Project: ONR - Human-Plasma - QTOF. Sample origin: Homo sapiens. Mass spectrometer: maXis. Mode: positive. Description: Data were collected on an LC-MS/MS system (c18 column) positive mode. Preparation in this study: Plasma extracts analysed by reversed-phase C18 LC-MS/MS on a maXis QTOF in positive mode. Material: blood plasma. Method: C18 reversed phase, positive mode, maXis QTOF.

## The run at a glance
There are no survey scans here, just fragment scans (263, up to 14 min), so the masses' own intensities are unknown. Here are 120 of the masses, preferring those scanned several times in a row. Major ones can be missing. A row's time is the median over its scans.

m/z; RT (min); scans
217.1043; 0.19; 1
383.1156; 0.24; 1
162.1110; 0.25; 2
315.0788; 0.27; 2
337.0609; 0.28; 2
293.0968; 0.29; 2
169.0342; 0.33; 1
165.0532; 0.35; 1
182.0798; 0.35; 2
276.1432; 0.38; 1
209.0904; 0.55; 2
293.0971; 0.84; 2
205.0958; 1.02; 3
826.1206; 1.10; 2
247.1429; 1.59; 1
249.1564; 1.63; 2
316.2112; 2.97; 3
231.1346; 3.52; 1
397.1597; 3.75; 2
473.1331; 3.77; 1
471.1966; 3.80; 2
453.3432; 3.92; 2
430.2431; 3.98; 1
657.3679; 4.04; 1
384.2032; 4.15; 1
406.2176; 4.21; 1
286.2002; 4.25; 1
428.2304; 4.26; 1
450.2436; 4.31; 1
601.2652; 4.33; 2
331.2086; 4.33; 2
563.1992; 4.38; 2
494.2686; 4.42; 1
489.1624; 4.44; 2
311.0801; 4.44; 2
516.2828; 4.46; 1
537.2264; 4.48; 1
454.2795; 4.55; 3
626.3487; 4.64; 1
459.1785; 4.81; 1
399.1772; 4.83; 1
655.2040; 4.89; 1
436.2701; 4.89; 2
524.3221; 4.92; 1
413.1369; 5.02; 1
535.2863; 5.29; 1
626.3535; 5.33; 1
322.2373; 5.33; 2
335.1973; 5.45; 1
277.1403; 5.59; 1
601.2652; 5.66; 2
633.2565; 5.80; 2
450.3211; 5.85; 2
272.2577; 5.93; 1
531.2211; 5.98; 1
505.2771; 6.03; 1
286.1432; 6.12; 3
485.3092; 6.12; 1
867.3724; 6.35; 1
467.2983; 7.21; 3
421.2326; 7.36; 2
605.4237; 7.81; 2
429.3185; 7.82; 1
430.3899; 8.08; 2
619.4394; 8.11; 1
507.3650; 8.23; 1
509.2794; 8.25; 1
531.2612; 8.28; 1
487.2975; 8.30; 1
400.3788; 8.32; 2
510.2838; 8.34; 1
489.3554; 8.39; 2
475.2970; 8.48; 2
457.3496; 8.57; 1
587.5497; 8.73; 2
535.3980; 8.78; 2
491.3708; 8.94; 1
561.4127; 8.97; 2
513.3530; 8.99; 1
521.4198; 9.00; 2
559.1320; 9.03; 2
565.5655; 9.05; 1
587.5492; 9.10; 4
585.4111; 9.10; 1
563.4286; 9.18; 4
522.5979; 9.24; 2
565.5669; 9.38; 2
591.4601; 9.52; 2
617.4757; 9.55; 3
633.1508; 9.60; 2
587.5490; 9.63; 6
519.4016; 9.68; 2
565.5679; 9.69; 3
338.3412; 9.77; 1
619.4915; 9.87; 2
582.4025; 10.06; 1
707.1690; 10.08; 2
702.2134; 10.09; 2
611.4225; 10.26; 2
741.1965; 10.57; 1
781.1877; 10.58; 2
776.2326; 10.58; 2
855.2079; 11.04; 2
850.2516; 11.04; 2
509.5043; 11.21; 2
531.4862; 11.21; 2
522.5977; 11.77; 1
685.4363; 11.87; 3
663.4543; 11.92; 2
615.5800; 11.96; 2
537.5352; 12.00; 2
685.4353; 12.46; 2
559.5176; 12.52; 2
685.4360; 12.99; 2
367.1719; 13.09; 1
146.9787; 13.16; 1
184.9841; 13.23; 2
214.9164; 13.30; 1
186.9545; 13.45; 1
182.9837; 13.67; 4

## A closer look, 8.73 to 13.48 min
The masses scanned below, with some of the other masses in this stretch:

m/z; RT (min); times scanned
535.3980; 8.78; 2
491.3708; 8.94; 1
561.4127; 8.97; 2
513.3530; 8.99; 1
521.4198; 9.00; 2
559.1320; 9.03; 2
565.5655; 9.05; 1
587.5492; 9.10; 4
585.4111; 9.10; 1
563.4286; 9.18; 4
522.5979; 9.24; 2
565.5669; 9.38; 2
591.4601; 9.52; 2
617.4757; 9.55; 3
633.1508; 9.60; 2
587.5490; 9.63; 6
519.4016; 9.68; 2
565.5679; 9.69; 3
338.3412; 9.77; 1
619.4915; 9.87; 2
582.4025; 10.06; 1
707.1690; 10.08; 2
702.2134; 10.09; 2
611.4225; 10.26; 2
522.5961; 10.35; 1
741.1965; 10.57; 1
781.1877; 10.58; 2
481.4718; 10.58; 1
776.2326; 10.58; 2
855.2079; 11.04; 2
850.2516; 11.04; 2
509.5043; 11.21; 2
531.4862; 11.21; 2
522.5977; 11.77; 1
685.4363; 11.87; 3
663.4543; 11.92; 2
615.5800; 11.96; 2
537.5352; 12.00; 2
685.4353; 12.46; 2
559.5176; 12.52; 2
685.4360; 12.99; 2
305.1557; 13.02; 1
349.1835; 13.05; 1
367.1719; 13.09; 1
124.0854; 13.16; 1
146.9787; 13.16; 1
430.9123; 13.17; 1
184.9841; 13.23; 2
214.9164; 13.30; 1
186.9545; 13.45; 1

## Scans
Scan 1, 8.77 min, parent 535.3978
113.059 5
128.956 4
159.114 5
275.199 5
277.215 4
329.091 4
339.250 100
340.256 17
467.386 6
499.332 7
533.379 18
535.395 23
Candidate ion formulas, none certain: C32H55O6+, score 0.69. If right, neutral C32H54O6, [M+H]+. If C32H55O6+: assigned product ions: 339.250 C20H35O4+, 277.215 C18H29O2+, 275.199 C18H27O2+, 159.114 C12H15+, 113.059 C6H9O2+.

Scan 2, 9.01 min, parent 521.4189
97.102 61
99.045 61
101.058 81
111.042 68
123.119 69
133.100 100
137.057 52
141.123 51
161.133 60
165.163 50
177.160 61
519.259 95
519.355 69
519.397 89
Best ion formula, uncertain: C32H57O5+. A better scan would help confirm this.
Fragment ions: m/z 97.102 C7H13+; m/z 99.045 C5H7O2+; m/z 101.058 C5H9O2+; m/z 111.042 C6H7O2+; m/z 133.100 C10H13+; m/z 137.057 C8H9O2+; m/z 161.133 C12H17+; m/z 165.163 C12H21+

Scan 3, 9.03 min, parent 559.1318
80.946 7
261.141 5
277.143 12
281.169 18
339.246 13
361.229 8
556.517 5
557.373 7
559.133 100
Likely siloxane background ion. A better scan would help confirm this.

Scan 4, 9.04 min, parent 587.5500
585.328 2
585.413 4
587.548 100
The ion is C36H72N2NaO2+. Another ion of the same compound would help confirm this.

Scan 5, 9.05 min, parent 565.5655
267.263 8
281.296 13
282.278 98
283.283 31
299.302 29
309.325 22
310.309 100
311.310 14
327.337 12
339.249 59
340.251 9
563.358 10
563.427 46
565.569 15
Tentatively N-[2-(hexadecanoylamino)ethyl]octadecanamide, CCCCCCCCCCCCCCCCCC(=O)NCCNC(=O)CCCCCCCCCCCCCCC or a related isomer (C36H72N2O2, [M+H]+).
Fragment ions: m/z 282.278 C18H36NO+; m/z 299.302 C18H39N2O+; m/z 309.325 C20H41N2+; m/z 310.309 C20H40NO+; m/z 327.337 C20H43N2O+

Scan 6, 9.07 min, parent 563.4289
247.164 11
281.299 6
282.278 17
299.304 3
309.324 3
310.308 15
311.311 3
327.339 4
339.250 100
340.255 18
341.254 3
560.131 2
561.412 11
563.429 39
Ion C32H60NaO6+, likely [M+Na]+ of C32H60O6; structure open. A better scan would help confirm this.

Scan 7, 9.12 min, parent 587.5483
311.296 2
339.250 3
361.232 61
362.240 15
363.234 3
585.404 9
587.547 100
Comes out with scan 5, and together they fit one molecule, C36H72N2O2, as [M+H]+ there and [M+Na]+ here. So this ion is probably C36H72N2NaO2+.

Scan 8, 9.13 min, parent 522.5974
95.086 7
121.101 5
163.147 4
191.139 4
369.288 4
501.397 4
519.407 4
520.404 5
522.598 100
Best ion formula, uncertain: C36H76N+. A better scan would help confirm this.

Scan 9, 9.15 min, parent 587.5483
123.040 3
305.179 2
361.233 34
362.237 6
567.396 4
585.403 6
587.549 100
Appears at about the same time as scan 5, and the two masses fit one molecule, C36H72N2O2, as [M+H]+ there and [M+Na]+ here. That would make the ion C36H72N2NaO2+.

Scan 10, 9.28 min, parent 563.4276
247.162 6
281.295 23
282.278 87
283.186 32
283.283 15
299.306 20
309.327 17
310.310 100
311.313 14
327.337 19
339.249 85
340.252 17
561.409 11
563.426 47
Best ion formula, uncertain: C32H60NaO6+. A better scan would help confirm this.

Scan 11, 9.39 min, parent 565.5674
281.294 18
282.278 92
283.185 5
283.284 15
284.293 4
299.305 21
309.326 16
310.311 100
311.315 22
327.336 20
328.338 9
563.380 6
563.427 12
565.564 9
The ion is C36H73N2O2+.
Fragment ions: m/z 281.294 C18H37N2+; m/z 282.278 C18H36NO+; m/z 284.293 C18H38NO+; m/z 299.305 C18H39N2O+; m/z 309.326 C20H41N2+; m/z 327.336 C20H43N2O+; m/z 565.564 precursor

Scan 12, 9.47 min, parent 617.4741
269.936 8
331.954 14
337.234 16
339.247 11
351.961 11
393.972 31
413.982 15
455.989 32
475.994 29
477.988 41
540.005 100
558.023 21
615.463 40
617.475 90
Best ion formula, uncertain: C36H66NaO6+. A better scan would help confirm this. Some main peaks are unassigned, so the spectrum may be mixed.

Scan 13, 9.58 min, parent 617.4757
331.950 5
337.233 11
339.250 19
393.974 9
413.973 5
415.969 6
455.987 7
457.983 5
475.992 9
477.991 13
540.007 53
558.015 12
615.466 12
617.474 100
Best ion formula, uncertain: C36H66NaO6+. A better scan would help confirm this.

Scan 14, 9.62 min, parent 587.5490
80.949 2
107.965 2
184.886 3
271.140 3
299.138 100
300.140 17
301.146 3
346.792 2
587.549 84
The ion is C36H72N2NaO2+. Another ion of the same compound would help confirm this.

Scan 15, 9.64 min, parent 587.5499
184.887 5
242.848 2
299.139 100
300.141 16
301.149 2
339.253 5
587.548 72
The ion is C36H72N2NaO2+. Another ion of the same compound would help confirm this.

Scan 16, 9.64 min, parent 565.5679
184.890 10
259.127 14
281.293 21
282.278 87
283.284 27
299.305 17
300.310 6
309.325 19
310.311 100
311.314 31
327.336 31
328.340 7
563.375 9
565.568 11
The ion is C36H73N2O2+.

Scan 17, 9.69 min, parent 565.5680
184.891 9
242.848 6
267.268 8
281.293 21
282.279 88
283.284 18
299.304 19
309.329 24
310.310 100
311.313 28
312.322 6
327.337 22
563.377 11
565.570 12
Tentatively N-[2-(hexadecanoylamino)ethyl]octadecanamide, CCCCCCCCCCCCCCCCCC(=O)NCCNC(=O)CCCCCCCCCCCCCCC or a related isomer (C36H72N2O2, [M+H]+).
Ranked candidates for C36H72N2O2 [M+H]+: 42% N-[2-(hexadecanoylamino)ethyl]octadecanamide, CCCCCCCCCCCCCCCCCC(=O)NCCNC(=O)CCCCCCCCCCCCCCC; 58% other
Fragment ions: m/z 267.268 C18H35O+; m/z 281.293 C18H37N2+; m/z 282.279 C18H36NO+; m/z 299.304 C18H39N2O+; m/z 310.310 C20H40NO+; m/z 312.322 C20H42NO+

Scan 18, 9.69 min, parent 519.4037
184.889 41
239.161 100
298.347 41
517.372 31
Best ion formula, uncertain: C32H55O5+. A better scan would help confirm this.

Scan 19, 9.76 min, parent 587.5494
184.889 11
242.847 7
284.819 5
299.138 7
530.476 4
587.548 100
Elutes with scan 17, and together they fit one molecule, C36H72N2O2, as [M+H]+ there and [M+Na]+ here. So this ion is probably C36H72N2NaO2+.

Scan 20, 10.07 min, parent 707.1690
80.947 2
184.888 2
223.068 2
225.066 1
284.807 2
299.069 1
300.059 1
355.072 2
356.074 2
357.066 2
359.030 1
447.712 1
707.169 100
Likely siloxane background ion. A better scan would help confirm this.

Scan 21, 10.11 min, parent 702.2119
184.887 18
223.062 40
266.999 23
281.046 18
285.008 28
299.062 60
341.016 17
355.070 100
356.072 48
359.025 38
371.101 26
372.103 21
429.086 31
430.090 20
Likely siloxane background ion.

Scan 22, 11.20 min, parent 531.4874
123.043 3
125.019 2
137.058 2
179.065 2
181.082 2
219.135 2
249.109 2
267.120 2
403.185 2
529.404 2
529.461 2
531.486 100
The ion is C32H64N2NaO2+. Another ion of the same compound would help confirm this.

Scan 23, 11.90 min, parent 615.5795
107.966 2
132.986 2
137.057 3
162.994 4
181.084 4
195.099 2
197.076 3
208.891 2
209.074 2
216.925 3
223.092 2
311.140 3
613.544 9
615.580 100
The ion is C38H76N2NaO2+. Another ion of the same compound would help confirm this.

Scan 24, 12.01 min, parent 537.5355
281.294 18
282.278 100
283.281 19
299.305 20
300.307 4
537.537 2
Tentatively N-[2-(hexadecanoylamino)ethyl]hexadecanamide, CCCCCCCCCCCCCCCC(=O)NCCNC(=O)CCCCCCCCCCCCCCC or a related isomer (C34H68N2O2, [M+H]+).
Fragment ions: m/z 281.294 C18H37N2+; m/z 282.278 C18H36NO+; m/z 299.305 C18H39N2O+

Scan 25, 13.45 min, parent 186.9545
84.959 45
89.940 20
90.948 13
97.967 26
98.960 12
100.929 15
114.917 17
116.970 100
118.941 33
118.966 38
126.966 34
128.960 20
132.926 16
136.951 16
Likely inorganic or metal-containing ion.

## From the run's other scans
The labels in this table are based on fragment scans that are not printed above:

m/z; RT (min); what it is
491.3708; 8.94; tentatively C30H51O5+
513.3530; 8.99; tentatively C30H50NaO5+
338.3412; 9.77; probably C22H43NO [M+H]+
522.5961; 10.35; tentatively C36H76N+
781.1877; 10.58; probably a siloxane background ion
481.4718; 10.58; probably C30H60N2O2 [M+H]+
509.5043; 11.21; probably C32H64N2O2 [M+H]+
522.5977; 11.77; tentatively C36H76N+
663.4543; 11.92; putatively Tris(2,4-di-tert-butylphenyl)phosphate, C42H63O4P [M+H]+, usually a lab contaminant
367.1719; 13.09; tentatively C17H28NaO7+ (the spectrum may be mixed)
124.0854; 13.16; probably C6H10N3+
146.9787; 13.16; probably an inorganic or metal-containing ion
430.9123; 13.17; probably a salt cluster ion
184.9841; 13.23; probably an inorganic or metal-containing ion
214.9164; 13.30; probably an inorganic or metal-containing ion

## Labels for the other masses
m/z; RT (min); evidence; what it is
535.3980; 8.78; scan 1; unassigned
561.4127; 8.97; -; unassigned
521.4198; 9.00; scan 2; tentatively C32H57O5+
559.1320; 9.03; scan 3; probably a siloxane background ion
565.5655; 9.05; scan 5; tentatively N-[2-(hexadecanoylamino)ethyl]octadecanamide or an isomer, C36H72N2O2 [M+H]+, usually a lab contaminant
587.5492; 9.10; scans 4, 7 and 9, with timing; probably [M+Na]+ of the molecule that gives 565.5655 (tentatively N-[2-(hexadecanoylamino)ethyl]octadecanamide or an isomer), usually a lab contaminant
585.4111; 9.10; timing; probably [M+2Na-H]+ of the molecule that gives 563.4286 (C32H60O6)
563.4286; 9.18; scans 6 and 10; probably C32H60O6 [M+Na]+
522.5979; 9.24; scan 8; tentatively C36H76N+
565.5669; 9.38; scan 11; C36H73N2O2+
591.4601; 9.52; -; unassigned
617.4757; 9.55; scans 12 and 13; tentatively C36H66NaO6+ (the spectrum may be mixed)
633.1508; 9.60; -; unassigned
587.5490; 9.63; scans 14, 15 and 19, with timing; probably [M+Na]+ of the molecule that gives 565.5679 (tentatively N-[2-(hexadecanoylamino)ethyl]octadecanamide or an isomer), usually a lab contaminant
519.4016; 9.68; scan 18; tentatively C32H55O5+
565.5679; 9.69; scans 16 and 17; tentatively N-[2-(hexadecanoylamino)ethyl]octadecanamide or an isomer, C36H72N2O2 [M+H]+, usually a lab contaminant
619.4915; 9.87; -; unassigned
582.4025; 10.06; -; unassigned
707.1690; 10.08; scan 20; probably a siloxane background ion
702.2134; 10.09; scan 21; probably a siloxane background ion
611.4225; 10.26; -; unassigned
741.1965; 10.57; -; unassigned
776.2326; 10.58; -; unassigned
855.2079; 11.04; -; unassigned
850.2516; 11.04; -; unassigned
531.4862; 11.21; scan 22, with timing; probably [M+Na]+ of the molecule that gives 509.5043 (C32H64N2O2)
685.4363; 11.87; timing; probably [M+Na]+ of the molecule that gives 663.4543 (putatively Tris(2,4-di-tert-butylphenyl)phosphate), usually a lab contaminant
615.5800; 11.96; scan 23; probably C38H76N2NaO2+
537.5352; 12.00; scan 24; tentatively N-[2-(hexadecanoylamino)ethyl]hexadecanamide or an isomer, C34H68N2O2 [M+H]+, usually a lab contaminant
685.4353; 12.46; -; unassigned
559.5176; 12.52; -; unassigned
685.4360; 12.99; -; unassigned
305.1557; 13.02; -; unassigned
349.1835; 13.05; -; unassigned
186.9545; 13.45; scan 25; probably an inorganic or metal-containing ion

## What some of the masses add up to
- At 9.05 min, 2 masses probably come from one molecule, tentatively N-[2-(hexadecanoylamino)ethyl]octadecanamide or an isomer (C36H72N2O2), usually a lab contaminant: 565.5655 [M+H]+ and 587.5492 [M+Na]+.
- At 9.18 min, 2 masses probably come from one molecule, C32H60O6: 563.4286 [M+Na]+ and 585.4111 [M+2Na-H]+.
- At 9.69 min, 2 masses probably come from one molecule, tentatively N-[2-(hexadecanoylamino)ethyl]octadecanamide or an isomer (C36H72N2O2), usually a lab contaminant: 565.5679 [M+H]+ and 587.5490 [M+Na]+.
- At 11.21 min, 2 masses probably come from one molecule, C32H64N2O2: 509.5043 [M+H]+ and 531.4862 [M+Na]+.
- At 11.92 min, 2 masses probably come from one molecule, putatively Tris(2,4-di-tert-butylphenyl)phosphate (C42H63O4P), usually a lab contaminant: 663.4543 [M+H]+ and 685.4363 [M+Na]+.